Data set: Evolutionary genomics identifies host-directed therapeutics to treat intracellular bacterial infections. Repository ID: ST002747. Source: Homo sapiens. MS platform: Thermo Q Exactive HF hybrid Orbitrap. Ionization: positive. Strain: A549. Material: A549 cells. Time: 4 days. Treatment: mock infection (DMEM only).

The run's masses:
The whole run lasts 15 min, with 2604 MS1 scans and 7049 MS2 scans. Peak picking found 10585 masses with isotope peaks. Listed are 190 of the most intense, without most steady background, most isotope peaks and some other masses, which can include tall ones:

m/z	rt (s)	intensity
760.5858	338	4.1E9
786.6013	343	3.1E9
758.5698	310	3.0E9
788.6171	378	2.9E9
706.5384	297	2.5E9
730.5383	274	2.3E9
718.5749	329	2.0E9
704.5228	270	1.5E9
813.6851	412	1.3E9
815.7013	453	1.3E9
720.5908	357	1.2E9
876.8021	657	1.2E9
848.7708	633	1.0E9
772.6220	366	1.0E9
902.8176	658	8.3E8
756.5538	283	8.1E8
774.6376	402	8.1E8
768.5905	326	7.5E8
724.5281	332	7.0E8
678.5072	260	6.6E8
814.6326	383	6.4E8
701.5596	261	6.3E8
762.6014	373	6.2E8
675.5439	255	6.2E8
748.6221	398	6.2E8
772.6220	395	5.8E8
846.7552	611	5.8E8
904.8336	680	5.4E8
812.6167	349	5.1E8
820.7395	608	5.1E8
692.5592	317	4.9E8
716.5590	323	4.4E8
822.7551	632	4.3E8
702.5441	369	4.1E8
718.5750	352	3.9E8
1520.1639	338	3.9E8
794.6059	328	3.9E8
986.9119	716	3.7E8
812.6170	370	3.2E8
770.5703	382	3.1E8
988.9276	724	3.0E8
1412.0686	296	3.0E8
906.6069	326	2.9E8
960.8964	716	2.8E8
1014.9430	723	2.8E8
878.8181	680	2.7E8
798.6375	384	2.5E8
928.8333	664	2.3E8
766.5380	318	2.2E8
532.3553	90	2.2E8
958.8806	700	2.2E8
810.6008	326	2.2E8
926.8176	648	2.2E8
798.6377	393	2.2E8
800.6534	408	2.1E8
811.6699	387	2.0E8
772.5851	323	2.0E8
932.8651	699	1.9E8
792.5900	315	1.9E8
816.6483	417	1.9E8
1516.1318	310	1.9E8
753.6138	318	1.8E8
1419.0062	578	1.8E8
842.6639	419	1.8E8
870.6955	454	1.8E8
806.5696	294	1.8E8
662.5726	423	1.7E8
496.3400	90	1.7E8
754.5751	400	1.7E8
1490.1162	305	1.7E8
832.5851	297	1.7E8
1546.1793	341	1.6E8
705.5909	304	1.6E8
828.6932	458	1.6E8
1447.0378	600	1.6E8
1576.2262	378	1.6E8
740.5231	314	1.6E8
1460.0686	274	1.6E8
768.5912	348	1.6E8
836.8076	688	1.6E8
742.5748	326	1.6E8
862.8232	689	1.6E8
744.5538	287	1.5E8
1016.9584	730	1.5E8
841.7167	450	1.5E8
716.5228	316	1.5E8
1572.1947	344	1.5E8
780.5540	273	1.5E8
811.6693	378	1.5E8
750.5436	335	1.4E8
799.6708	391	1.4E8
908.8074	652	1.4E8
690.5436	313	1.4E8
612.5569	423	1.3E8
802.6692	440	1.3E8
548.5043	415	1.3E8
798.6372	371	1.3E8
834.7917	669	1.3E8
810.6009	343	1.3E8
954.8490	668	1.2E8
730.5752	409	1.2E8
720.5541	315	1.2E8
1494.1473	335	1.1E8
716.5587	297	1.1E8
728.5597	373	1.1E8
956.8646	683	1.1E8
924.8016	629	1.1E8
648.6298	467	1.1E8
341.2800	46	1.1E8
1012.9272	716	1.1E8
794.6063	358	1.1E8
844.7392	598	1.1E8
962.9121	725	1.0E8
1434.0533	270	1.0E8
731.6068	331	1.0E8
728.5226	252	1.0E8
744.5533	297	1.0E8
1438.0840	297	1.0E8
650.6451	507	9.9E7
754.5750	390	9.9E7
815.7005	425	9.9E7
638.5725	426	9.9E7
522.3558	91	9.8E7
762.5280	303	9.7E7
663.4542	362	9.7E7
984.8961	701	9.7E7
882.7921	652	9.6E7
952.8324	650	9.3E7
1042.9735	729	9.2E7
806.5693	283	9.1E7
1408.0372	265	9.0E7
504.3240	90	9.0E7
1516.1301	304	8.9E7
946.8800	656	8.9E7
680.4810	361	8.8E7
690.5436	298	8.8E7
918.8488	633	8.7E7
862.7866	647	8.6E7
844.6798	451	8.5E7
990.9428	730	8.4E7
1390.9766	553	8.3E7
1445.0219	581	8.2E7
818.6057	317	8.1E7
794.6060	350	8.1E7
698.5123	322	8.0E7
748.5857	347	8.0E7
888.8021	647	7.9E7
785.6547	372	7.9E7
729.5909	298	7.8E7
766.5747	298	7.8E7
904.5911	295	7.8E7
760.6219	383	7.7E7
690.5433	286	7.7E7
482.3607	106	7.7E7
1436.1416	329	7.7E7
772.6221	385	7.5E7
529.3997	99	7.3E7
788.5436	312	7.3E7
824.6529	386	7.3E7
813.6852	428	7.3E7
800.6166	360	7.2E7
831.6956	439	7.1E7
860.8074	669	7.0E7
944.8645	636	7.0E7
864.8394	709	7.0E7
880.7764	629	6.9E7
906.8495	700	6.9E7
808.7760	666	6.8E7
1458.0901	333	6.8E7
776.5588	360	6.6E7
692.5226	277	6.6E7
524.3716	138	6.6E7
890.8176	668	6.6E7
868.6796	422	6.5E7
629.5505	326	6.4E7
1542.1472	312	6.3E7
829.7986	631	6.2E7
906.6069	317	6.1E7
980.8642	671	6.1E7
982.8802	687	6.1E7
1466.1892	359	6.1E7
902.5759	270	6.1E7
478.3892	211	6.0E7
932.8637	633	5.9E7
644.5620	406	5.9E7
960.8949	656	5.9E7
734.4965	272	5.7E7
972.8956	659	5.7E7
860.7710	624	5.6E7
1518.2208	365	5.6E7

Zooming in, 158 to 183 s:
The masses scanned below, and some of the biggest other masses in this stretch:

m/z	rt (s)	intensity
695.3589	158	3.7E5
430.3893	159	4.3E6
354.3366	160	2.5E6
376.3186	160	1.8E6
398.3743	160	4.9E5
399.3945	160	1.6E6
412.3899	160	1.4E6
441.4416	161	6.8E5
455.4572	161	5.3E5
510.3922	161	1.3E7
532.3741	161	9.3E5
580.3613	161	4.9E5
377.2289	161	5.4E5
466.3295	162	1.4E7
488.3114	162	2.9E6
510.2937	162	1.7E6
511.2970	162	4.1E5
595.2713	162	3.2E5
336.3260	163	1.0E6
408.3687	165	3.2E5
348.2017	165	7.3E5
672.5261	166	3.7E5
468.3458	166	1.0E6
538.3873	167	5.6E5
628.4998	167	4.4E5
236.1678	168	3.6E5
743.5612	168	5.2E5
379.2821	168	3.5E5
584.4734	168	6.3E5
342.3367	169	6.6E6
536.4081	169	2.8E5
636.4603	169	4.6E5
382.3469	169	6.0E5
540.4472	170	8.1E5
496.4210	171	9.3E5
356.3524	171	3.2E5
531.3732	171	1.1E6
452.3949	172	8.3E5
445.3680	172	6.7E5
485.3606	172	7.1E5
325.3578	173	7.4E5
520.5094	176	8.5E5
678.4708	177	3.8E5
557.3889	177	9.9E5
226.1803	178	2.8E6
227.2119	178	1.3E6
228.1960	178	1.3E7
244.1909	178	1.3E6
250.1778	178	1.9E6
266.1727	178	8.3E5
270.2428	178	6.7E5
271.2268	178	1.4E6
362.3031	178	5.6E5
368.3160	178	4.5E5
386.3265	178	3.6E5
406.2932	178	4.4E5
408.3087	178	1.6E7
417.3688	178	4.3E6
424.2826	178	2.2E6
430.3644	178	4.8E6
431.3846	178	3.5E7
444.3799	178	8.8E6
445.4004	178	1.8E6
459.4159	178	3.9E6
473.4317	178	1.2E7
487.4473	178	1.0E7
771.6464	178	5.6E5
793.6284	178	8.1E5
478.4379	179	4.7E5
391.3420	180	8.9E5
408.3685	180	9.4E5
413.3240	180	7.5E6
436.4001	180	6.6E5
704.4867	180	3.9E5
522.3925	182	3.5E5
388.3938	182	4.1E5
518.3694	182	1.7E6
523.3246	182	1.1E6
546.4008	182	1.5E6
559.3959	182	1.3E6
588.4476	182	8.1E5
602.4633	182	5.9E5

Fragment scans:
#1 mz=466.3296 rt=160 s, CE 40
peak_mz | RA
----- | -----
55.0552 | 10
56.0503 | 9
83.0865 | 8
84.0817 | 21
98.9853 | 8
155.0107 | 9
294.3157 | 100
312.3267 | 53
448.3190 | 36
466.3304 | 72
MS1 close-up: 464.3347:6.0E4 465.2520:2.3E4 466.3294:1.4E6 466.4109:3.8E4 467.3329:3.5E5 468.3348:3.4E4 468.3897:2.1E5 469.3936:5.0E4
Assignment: The ion is C23H49NO6P+.

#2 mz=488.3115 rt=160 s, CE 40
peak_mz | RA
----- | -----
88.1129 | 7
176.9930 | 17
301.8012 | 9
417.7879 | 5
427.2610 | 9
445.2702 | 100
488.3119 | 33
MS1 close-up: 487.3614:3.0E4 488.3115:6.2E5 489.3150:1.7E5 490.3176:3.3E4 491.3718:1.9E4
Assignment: Comes out with scan 1, and the two masses fit one molecule, C23H48NO6P, as [M+H]+ there and [M+Na]+ here. So this ion is probably C23H48NNaO6P+.

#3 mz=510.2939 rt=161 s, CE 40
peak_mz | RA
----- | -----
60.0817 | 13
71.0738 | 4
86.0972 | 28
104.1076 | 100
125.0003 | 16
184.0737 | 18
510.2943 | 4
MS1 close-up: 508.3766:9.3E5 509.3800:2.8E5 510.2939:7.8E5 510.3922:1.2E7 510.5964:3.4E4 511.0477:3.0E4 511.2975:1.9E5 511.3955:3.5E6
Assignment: Comes out with scan 1, and the two masses fit one molecule, C23H48NO6P, as [M+H]+ there and [M+2Na-H]+ here. From this scan alone: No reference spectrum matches. Tentative formulas, best first: C27H41N3NaO5+ 0.16. By mass alone: 104.1076 C5H14NO+, 86.0972 C5H12N+, 60.0817 C3H10N+. Often a marker: 104.1076 (choline); isomers are possible. The spectrum may be mixed.

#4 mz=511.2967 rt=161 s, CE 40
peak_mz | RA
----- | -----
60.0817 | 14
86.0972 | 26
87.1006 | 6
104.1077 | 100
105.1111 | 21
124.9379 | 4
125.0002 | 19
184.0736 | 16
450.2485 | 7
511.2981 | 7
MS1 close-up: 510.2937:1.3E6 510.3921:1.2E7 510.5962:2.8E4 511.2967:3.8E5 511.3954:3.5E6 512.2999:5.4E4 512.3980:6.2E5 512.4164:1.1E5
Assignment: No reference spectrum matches. No formula scored well. By mass alone: 104.1077 C5H14NO+, 86.0972 C5H12N+, 60.0817 C3H10N+. Often a marker: 104.1077 (choline); isomers are possible. The spectrum may be mixed.

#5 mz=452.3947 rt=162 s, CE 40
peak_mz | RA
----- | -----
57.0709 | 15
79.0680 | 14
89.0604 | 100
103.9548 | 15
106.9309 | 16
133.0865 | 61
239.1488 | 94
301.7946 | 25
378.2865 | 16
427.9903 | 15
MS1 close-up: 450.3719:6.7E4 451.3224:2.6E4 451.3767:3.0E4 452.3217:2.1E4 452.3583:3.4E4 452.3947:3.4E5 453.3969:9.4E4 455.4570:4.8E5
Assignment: Ion formula probably C24H54NO6+. A better scan would help confirm this.

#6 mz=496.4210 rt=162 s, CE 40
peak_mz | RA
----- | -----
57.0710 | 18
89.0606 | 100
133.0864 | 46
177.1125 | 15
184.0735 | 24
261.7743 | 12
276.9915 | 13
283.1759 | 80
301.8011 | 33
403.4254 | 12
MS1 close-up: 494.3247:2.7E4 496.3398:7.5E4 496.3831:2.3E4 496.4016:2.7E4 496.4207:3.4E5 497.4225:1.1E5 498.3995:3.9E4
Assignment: C26H58NO7+; most likely C26H54O7 as [M+NH4]+. No structure assigned.
Annotated peaks:
  57.0710 C4H9+

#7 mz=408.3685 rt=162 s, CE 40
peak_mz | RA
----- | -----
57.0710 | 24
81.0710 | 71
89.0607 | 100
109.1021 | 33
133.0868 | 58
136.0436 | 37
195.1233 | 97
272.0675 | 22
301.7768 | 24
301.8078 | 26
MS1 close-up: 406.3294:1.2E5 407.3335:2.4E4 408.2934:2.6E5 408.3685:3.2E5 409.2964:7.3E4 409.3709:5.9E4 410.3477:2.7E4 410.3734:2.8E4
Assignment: Ion formula probably C22H50NO5+.
Candidates for C22H46O5 [M+NH4]+, with the chance of each:
  2-[2-[2-(2-tetradecoxyethoxy)ethoxy]ethoxy]ethanol, CCCCCCCCCCCCCCOCCOCCOCCOCCO: 39%
  other: 61%
Annotated peaks:
  195.1233 C8H19O5+
  109.1021 C8H13+
  81.0710 C6H9+
  57.0710 C4H9+

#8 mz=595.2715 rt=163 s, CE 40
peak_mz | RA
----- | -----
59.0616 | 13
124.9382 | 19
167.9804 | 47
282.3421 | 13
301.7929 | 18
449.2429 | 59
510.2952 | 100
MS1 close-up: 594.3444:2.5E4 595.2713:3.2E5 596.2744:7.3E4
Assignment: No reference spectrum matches. Tentative formulas, best first: C33H38F3N4OS+ 0.11.

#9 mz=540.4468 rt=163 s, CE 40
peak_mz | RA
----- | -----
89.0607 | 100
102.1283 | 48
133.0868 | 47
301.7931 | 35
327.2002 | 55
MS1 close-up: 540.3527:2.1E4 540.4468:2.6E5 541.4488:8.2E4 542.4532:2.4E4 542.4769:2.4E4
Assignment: Ion formula probably C28H62NO8+.

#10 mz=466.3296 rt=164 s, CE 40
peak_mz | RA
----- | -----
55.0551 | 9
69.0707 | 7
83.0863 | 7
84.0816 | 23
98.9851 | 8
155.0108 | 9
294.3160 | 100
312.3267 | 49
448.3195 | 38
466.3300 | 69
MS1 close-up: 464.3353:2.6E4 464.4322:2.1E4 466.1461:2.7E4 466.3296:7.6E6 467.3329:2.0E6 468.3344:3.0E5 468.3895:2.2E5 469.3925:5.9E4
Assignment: The ion is C23H49NO6P+.

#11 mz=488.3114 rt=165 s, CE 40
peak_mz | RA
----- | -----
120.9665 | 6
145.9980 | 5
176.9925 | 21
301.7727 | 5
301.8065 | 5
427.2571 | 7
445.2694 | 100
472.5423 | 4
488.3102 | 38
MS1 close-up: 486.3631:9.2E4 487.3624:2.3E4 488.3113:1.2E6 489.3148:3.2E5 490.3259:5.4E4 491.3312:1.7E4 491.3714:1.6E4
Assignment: Appears at about the same time as scan 1, and together they fit one molecule, C23H48NO6P, as [M+H]+ there and [M+Na]+ here. The ion is then C23H48NNaO6P+.

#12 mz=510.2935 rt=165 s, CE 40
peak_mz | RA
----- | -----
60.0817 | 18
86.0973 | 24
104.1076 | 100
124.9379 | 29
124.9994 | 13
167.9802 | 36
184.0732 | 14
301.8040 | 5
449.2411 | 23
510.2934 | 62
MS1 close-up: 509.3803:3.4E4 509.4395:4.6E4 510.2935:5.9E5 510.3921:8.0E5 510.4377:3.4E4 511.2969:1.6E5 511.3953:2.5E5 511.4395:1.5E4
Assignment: Appears at about the same time as scan 1, and the two masses fit one molecule, C23H48NO6P, as [M+H]+ there and [M+2Na-H]+ here. From this scan alone: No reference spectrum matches. No formula scored well. By mass alone: 104.1076 C5H14NO+, 86.0973 C5H12N+, 60.0817 C3H10N+. Often a marker: 104.1076 (choline); isomers are possible. The spectrum may be mixed.

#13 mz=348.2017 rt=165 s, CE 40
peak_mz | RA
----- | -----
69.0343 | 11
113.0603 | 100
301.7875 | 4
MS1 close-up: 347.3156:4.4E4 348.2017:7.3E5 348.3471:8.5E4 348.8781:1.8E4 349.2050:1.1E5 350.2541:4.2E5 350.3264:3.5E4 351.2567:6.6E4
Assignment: [M+NH4]+ of C16H26O7; a weak lead is Tetraethylene glycol dimethacrylate, C=C(C)C(=O)OCCOCCOCCOCCOC(=O)C(=C)C or something close to it.
Candidates for C16H26O7 [M+NH4]+, with the chance of each:
  Tetraethylene glycol dimethacrylate, C=C(C)C(=O)OCCOCCOCCOCCOC(=O)C(=C)C: 33%
  other: 67%
Annotated peaks:
  113.0603 C6H9O2+
  69.0343 C4H5O+

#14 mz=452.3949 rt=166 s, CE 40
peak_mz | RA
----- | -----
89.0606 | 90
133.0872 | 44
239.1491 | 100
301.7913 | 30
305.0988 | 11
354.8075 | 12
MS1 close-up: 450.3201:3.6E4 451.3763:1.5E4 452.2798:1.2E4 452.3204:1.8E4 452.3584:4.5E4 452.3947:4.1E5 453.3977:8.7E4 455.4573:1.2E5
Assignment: Ion formula probably C24H54NO6+. A better scan would help confirm this.

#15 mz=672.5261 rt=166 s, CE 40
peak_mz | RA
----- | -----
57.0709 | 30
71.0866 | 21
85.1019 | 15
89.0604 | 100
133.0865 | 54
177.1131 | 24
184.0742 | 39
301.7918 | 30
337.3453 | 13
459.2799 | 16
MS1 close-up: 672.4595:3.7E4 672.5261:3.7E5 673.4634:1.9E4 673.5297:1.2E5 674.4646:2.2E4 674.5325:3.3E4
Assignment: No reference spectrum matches. No formula scored well. By mass alone: 133.0865 C6H13O3+, 89.0604 C4H9O2+, 85.1019 C6H13+. Often a marker: 133.0865 (polyethylene glycol unit), 89.0604 (polyethylene glycol unit); isomers are possible.

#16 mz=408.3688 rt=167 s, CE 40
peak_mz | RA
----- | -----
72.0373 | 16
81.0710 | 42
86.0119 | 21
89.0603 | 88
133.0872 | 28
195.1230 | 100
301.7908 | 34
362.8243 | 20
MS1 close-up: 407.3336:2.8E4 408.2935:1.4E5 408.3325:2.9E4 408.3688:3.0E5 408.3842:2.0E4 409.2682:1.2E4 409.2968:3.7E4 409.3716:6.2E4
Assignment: Ion formula probably C22H50NO5+. A better scan would help confirm this.

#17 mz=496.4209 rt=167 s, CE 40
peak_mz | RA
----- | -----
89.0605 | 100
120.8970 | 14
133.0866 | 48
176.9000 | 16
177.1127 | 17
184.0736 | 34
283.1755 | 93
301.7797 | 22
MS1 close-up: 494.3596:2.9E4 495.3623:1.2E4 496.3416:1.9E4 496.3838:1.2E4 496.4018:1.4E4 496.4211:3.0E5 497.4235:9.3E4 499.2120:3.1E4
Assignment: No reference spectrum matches. No formula scored well. By mass alone: 133.0866 C6H13O3+, 89.0605 C4H9O2+. Often a marker: 133.0866 (polyethylene glycol unit), 89.0605 (polyethylene glycol unit); isomers are possible.

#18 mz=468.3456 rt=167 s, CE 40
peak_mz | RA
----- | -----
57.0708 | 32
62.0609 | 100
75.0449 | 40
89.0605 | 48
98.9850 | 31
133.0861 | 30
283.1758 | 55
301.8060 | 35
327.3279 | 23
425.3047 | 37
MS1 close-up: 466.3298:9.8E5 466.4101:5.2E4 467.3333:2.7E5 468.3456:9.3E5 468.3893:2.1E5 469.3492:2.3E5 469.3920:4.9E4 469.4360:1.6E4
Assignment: A weak lead: LPE O-18:0, C23H50NO6P, [M+H]+.
Annotated peaks:
  425.3047 C21H46O6P+ (loss of C2H5N)
  327.3279 C21H43O2+ (loss of C2H8NO4P)
  98.9850 H4O4P+
  75.0449 C3H7O2+
  62.0609 C2H8NO+
  57.0708 C4H9+

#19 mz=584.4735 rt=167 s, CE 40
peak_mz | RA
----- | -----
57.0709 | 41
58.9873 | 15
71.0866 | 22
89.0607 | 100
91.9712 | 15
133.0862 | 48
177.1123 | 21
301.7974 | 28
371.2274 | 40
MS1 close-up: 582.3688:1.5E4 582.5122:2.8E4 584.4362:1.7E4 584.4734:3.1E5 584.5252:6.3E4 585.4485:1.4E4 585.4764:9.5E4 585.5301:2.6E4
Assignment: [M+NH4]+ of C30H62O9; a weak lead is CCCCCCCCCCCCCCOCCOCCOCCOCCOCCOCCOCCOCCO or something close to it. Likely class: Organooxygen compounds.
Annotated peaks:
  133.0862 C6H13O3+
  89.0607 C4H9O2+
  71.0866 C5H11+
  57.0709 C4H9+

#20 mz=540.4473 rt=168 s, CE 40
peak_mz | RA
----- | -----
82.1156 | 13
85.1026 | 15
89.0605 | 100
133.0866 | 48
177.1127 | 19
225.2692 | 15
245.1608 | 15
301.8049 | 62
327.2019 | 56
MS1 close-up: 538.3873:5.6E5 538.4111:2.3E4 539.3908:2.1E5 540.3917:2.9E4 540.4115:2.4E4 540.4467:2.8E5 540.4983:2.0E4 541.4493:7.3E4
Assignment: Ion formula probably C28H62NO8+. A better scan would help confirm this.
Candidates for C28H58O8 [M+NH4]+, with the chance of each:
  CCCCCCCCCCCCCCOCCOCCOCCOCCOCCOCCOCCO: 30%
  other: 70%
Annotated peaks:
  85.1026 C6H13+

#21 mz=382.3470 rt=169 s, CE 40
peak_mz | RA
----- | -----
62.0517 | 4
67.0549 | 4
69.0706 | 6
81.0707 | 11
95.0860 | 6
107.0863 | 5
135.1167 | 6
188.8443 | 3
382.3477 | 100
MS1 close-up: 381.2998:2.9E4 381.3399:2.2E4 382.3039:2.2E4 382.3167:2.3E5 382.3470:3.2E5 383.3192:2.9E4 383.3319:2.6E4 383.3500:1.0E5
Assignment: Ion formula probably C27H44N+.
Annotated peaks:
  382.3477 C27H44N+ precursor
  107.0863 C8H11+
  95.0860 C7H11+
  81.0707 C6H9+
  69.0706 C5H9+
  67.0549 C5H7+

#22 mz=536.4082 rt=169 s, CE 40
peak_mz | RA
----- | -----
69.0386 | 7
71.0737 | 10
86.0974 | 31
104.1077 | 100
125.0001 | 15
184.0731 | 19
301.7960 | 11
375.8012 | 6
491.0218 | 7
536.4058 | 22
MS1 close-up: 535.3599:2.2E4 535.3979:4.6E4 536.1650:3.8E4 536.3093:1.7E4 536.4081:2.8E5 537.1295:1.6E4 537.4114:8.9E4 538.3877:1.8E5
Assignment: Probably LPC O-20:1, C28H58NO6P, as [M+H]+.
Annotated peaks:
  536.4058 C28H59NO6P+ precursor
  125.0001 C2H6O4P+
  104.1077 C5H14NO+
  86.0974 C5H12N+

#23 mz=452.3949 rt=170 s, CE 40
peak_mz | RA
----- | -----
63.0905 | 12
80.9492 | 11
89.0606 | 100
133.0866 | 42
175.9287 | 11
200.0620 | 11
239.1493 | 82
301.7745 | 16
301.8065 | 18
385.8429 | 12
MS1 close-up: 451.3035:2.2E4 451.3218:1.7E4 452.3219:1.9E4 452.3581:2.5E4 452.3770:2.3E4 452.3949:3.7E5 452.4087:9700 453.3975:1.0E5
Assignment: The ion is C24H54NO6+. A better scan would help confirm this.

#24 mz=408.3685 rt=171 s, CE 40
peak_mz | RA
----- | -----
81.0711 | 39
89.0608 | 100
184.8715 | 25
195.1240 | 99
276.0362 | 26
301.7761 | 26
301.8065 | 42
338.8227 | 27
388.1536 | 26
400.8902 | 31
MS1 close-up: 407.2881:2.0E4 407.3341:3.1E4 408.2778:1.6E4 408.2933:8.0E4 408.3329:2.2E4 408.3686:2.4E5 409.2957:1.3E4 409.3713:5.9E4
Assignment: Ion formula probably C22H50NO5+.
Candidates for C22H46O5 [M+NH4]+, with the chance of each:
  2-[2-[2-(2-tetradecoxyethoxy)ethoxy]ethoxy]ethanol, CCCCCCCCCCCCCCOCCOCCOCCOCCO: 43%
  other: 57%
Annotated peaks:
  195.1240 C8H19O5+
  81.0711 C6H9+

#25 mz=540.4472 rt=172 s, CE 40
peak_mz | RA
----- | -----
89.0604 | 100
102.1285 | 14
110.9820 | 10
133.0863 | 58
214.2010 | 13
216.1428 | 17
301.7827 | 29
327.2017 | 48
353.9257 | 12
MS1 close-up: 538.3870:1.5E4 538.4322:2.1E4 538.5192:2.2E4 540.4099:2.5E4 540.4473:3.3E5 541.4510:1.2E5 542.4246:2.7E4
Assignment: Ion formula probably C28H62NO8+. A better scan would help confirm this.
Candidates for C28H58O8 [M+NH4]+, with the chance of each:
  CCCCCCCCCCCCCCOCCOCCOCCOCCOCCOCCOCCO: 30%
  other: 70%

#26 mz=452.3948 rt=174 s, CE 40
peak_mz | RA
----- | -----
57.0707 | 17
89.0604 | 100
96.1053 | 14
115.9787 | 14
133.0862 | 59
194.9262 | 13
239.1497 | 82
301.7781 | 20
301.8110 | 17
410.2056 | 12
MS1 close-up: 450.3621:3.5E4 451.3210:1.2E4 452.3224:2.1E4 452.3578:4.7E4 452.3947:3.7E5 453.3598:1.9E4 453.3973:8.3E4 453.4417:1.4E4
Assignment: [M+NH4]+ of C24H50O6; probably CCCCCCCCCCCCCCOCCOCCOCCOCCOCCO or a near isomer. Likely class: Organooxygen compounds.
Annotated peaks:
  239.1497 C10H23O6+
  57.0707 C4H9+

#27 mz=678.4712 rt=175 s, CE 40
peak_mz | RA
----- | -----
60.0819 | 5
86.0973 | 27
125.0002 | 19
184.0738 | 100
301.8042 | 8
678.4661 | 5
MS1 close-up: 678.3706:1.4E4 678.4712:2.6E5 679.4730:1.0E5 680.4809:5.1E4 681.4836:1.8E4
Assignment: C35H69NO9P+; most likely C35H68NO9P as [M+H]+. No structure assigned.
Annotated peaks:
  184.0738 C5H15NO4P+
  125.0002 C2H6O4P+
  86.0973 C5H12N+
  60.0819 C3H10N+

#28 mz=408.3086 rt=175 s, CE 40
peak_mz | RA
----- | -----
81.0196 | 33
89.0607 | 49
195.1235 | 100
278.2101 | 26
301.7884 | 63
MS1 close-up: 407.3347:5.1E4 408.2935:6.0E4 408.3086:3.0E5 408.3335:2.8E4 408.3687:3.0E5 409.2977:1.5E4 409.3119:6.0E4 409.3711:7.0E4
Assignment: Ion formula probably C22H43NNaO4+. This ion alone may not settle the call. The spectrum may be mixed.
Annotated peaks:
  278.2101 C15H29NNaO2+ (loss of C7H14O2)

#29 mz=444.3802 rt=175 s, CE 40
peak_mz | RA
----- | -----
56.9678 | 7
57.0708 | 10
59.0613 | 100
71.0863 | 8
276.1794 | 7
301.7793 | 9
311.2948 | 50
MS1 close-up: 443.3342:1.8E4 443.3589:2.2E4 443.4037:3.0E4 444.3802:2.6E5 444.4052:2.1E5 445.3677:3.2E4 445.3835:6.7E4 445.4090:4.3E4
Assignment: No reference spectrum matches. Tentative formulas, best first: C24H50N3O4+ 0.65. The first would be C24H49N3O4 as [M+H]+. Under C24H50N3O4+: fragment formulas: 71.0863 C5H11+, 59.0613 C2H7N2+, 57.0708 C4H9+.

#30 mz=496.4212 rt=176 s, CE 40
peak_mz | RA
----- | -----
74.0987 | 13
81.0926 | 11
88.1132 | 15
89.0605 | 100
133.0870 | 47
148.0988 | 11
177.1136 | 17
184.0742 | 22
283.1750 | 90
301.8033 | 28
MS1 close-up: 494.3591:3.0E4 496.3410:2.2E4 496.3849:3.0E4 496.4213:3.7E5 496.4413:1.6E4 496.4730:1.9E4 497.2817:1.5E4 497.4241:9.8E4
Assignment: C26H58NO7+; most likely C26H54O7 as [M+NH4]+. No structure assigned.

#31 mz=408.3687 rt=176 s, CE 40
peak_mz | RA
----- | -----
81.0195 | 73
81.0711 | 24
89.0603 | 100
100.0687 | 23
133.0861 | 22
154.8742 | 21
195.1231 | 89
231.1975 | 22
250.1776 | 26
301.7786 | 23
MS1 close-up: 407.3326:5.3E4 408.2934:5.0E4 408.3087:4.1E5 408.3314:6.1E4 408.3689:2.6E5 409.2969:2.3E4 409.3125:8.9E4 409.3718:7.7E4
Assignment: C22H50NO5+; most likely C22H46O5 as [M+NH4]+. No structure assigned. A better scan would help confirm this. The spectrum may be mixed.
Candidates for C22H46O5 [M+NH4]+, with the chance of each:
  2-[2-[2-(2-tetradecoxyethoxy)ethoxy]ethoxy]ethanol, CCCCCCCCCCCCCCOCCOCCOCCOCCO: 24%
  other: 76%
Annotated peaks:
  195.1231 C8H19O5+
  81.0711 C6H9+

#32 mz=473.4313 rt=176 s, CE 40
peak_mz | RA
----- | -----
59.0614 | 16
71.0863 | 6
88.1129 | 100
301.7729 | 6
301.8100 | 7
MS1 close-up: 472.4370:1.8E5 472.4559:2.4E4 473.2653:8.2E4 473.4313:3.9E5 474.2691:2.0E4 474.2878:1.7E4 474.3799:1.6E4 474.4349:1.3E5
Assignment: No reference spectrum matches. Tentative formulas, best first: C27H57N2O4+ 0.63. Under C27H57N2O4+: assigned ions: 88.1129 C5H14N+, 71.0863 C5H11+, 59.0614 C2H7N2+.

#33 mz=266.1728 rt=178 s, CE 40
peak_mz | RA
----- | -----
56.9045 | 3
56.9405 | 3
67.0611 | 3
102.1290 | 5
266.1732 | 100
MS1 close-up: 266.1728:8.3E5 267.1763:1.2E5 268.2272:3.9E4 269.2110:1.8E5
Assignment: The ion is C13H25NNaO3+. This ion alone may not settle the call.

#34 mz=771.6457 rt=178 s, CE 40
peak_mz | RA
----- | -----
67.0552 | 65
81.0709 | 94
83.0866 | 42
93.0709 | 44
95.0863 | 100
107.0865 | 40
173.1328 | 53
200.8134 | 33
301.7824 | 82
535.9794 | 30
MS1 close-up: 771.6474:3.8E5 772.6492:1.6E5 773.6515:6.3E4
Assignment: A weak lead: HexCer 38:2;O2, C44H83NO8, [M+NH4]+.
Annotated peaks:
  173.1328 C13H17+
  107.0865 C8H11+
  95.0863 C7H11+
  93.0709 C7H9+
  83.0866 C6H11+
  81.0709 C6H9+
  67.0552 C5H7+

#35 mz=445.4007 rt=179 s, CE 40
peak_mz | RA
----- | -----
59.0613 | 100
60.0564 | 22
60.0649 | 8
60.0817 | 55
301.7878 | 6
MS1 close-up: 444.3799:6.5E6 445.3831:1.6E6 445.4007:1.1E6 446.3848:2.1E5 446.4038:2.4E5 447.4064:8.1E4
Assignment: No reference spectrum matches. Tentative formulas, best first: C25H53N2O4+ 0.26. By mass alone: 60.0817 C3H10N+, 59.0613 C2H7N2+. The spectrum may be mixed.

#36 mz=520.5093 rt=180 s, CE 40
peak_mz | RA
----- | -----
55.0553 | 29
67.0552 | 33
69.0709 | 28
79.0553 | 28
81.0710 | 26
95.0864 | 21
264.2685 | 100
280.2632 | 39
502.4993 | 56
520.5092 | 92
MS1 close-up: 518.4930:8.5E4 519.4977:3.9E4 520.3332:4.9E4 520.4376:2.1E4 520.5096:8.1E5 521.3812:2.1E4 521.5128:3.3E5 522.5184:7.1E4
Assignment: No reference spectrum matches. No formula scored well. By mass alone: 95.0864 C7H11+, 79.0553 C6H7+, 69.0709 C5H9+, 67.0552 C5H7+.

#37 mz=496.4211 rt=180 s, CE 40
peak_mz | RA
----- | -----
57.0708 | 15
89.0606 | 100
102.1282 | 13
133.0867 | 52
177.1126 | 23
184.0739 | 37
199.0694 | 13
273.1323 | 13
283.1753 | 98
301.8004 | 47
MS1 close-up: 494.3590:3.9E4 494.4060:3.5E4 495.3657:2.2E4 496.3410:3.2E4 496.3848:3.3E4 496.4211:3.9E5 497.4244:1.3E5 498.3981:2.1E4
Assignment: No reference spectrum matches. No formula scored well. By mass alone: 133.0867 C6H13O3+, 102.1282 C6H16N+, 89.0606 C4H9O2+, 57.0708 C4H9+. Often a marker: 133.0867 (polyethylene glycol unit), 89.0606 (polyethylene glycol unit); isomers are possible.

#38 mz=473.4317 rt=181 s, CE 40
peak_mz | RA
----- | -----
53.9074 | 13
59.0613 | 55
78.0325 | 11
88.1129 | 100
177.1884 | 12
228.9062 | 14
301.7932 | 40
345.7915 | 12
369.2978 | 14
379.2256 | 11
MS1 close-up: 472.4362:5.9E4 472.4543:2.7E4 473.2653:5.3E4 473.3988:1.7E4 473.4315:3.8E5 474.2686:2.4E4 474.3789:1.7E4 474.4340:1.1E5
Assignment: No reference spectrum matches. No formula scored well. By mass alone: 88.1129 C5H14N+, 59.0613 C2H7N2+.

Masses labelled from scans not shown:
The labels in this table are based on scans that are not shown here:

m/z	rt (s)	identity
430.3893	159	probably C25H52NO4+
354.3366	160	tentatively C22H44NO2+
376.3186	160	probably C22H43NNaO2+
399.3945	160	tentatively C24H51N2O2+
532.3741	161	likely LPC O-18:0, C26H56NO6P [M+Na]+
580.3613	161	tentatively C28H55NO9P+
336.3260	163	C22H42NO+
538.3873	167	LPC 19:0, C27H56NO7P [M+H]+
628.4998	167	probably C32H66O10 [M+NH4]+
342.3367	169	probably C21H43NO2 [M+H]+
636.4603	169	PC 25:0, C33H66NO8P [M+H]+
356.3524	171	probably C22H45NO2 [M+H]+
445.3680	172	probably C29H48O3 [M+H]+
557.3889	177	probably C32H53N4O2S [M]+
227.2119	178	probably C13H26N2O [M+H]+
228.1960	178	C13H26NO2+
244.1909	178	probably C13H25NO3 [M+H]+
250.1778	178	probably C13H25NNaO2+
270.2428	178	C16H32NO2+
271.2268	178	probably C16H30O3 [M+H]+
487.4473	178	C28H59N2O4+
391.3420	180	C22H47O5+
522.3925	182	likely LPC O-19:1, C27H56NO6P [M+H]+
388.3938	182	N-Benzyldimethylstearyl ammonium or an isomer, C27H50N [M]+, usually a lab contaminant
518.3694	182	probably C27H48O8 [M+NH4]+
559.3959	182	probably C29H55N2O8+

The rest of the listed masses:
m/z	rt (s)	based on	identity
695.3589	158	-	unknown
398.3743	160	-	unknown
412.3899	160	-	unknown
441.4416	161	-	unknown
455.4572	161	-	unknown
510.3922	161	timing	probably [M+H]+ of the molecule that gives 532.3741 (likely LPC O-18:0)
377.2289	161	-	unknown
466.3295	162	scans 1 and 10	probably C23H49NO6P+, which with 488.3114 and 510.2937 fits [M+H]+ of C23H48NO6P
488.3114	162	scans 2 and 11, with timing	probably [M+Na]+ of the molecule that gives 466.3295 (C23H48NO6P)
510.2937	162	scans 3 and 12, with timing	probably [M+2Na-H]+ of the molecule that gives 466.3295 (C23H48NO6P)
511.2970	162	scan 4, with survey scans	probably an isotope peak of 510.2937
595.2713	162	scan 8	unknown
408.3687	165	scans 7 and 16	tentatively C22H50NO5+
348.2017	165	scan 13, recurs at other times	tentatively Tetraethylene glycol dimethacrylate or an isomer, C16H26O7 [M+NH4]+, usually a lab contaminant (perhaps background, or a peak's tail)
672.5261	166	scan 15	unknown
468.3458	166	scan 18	tentatively LPE O-18:0, C23H50NO6P [M+H]+
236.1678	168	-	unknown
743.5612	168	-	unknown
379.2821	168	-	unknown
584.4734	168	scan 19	tentatively CCCCCCCCCCCCCCOCCOCCOCCOCCOCCOCCOCCOCCO or an isomer, C30H62O9 [M+NH4]+, usually a lab contaminant
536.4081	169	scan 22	likely LPC O-20:1, C28H58NO6P [M+H]+
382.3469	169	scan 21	tentatively C27H44N+
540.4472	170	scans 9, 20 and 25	tentatively C28H62NO8+
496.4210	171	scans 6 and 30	probably C26H54O7 [M+NH4]+
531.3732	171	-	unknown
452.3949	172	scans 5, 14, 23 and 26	likely CCCCCCCCCCCCCCOCCOCCOCCOCCOCCO or an isomer, C24H50O6 [M+NH4]+, usually a lab contaminant
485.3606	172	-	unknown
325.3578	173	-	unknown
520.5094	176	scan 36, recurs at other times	unknown (perhaps background, or a peak's tail)
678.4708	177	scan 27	probably C35H68NO9P [M+H]+
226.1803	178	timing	probably [M+H-H2O]+ of the molecule that gives 244.1909 (C13H25NO3)
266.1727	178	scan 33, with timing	probably [M+Na]+ of the molecule that gives 244.1909 (C13H25NO3)
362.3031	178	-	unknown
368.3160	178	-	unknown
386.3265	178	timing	probably [M+H]+ of the molecule that gives 408.3087 (tentatively C22H43NO4)
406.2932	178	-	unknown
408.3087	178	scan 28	tentatively C22H43NNaO4+ (the spectrum may be mixed), which with 386.3265, 424.2826 and 793.6284 fits [M+Na]+ of C22H43NO4
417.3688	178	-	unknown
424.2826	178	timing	probably [M+K]+ of the molecule that gives 408.3087 (tentatively C22H43NO4)
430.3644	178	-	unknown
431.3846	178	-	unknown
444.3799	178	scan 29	unknown
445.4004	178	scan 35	unknown
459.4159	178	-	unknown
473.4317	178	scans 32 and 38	unknown
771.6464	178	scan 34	tentatively HexCer 38:2;O2, C44H83NO8 [M+NH4]+
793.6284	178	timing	probably [2M+Na]+ of the molecule that gives 408.3087 (tentatively C22H43NO4)
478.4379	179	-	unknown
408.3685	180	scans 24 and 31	probably C22H46O5 [M+NH4]+ (the spectrum may be mixed)
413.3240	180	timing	probably [M+Na]+ of the molecule that gives 408.3685 (C22H46O5)
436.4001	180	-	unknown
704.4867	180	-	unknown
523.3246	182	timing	probably [M+Na]+ of the molecule that gives 518.3694 (C27H48O8)
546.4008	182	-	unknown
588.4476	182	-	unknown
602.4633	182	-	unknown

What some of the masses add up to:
- At 161 s, 2 masses probably come from one molecule, likely LPC O-18:0 (C26H56NO6P): 532.3741 [M+Na]+ and 510.3922 [M+H]+.
- At 162 s, 3 masses probably come from one molecule, C23H48NO6P: 466.3295 [M+H]+, 488.3114 [M+Na]+ and 510.2937 [M+2Na-H]+.
- At 178 s, 3 masses probably come from one molecule, C13H25NO3: 244.1909 [M+H]+, 266.1727 [M+Na]+ and 226.1803 [M+H-H2O]+.
- At 178 s, 4 masses probably come from one molecule, C22H43NO4: 408.3087 [M+Na]+, 386.3265 [M+H]+, 424.2826 [M+K]+ and 793.6284 [2M+Na]+.
- At 180 s, 2 masses probably come from one molecule, C22H46O5: 408.3685 [M+NH4]+ and 413.3240 [M+Na]+.
- At 182 s, 2 masses probably come from one molecule, C27H48O8: 518.3694 [M+NH4]+ and 523.3246 [M+Na]+.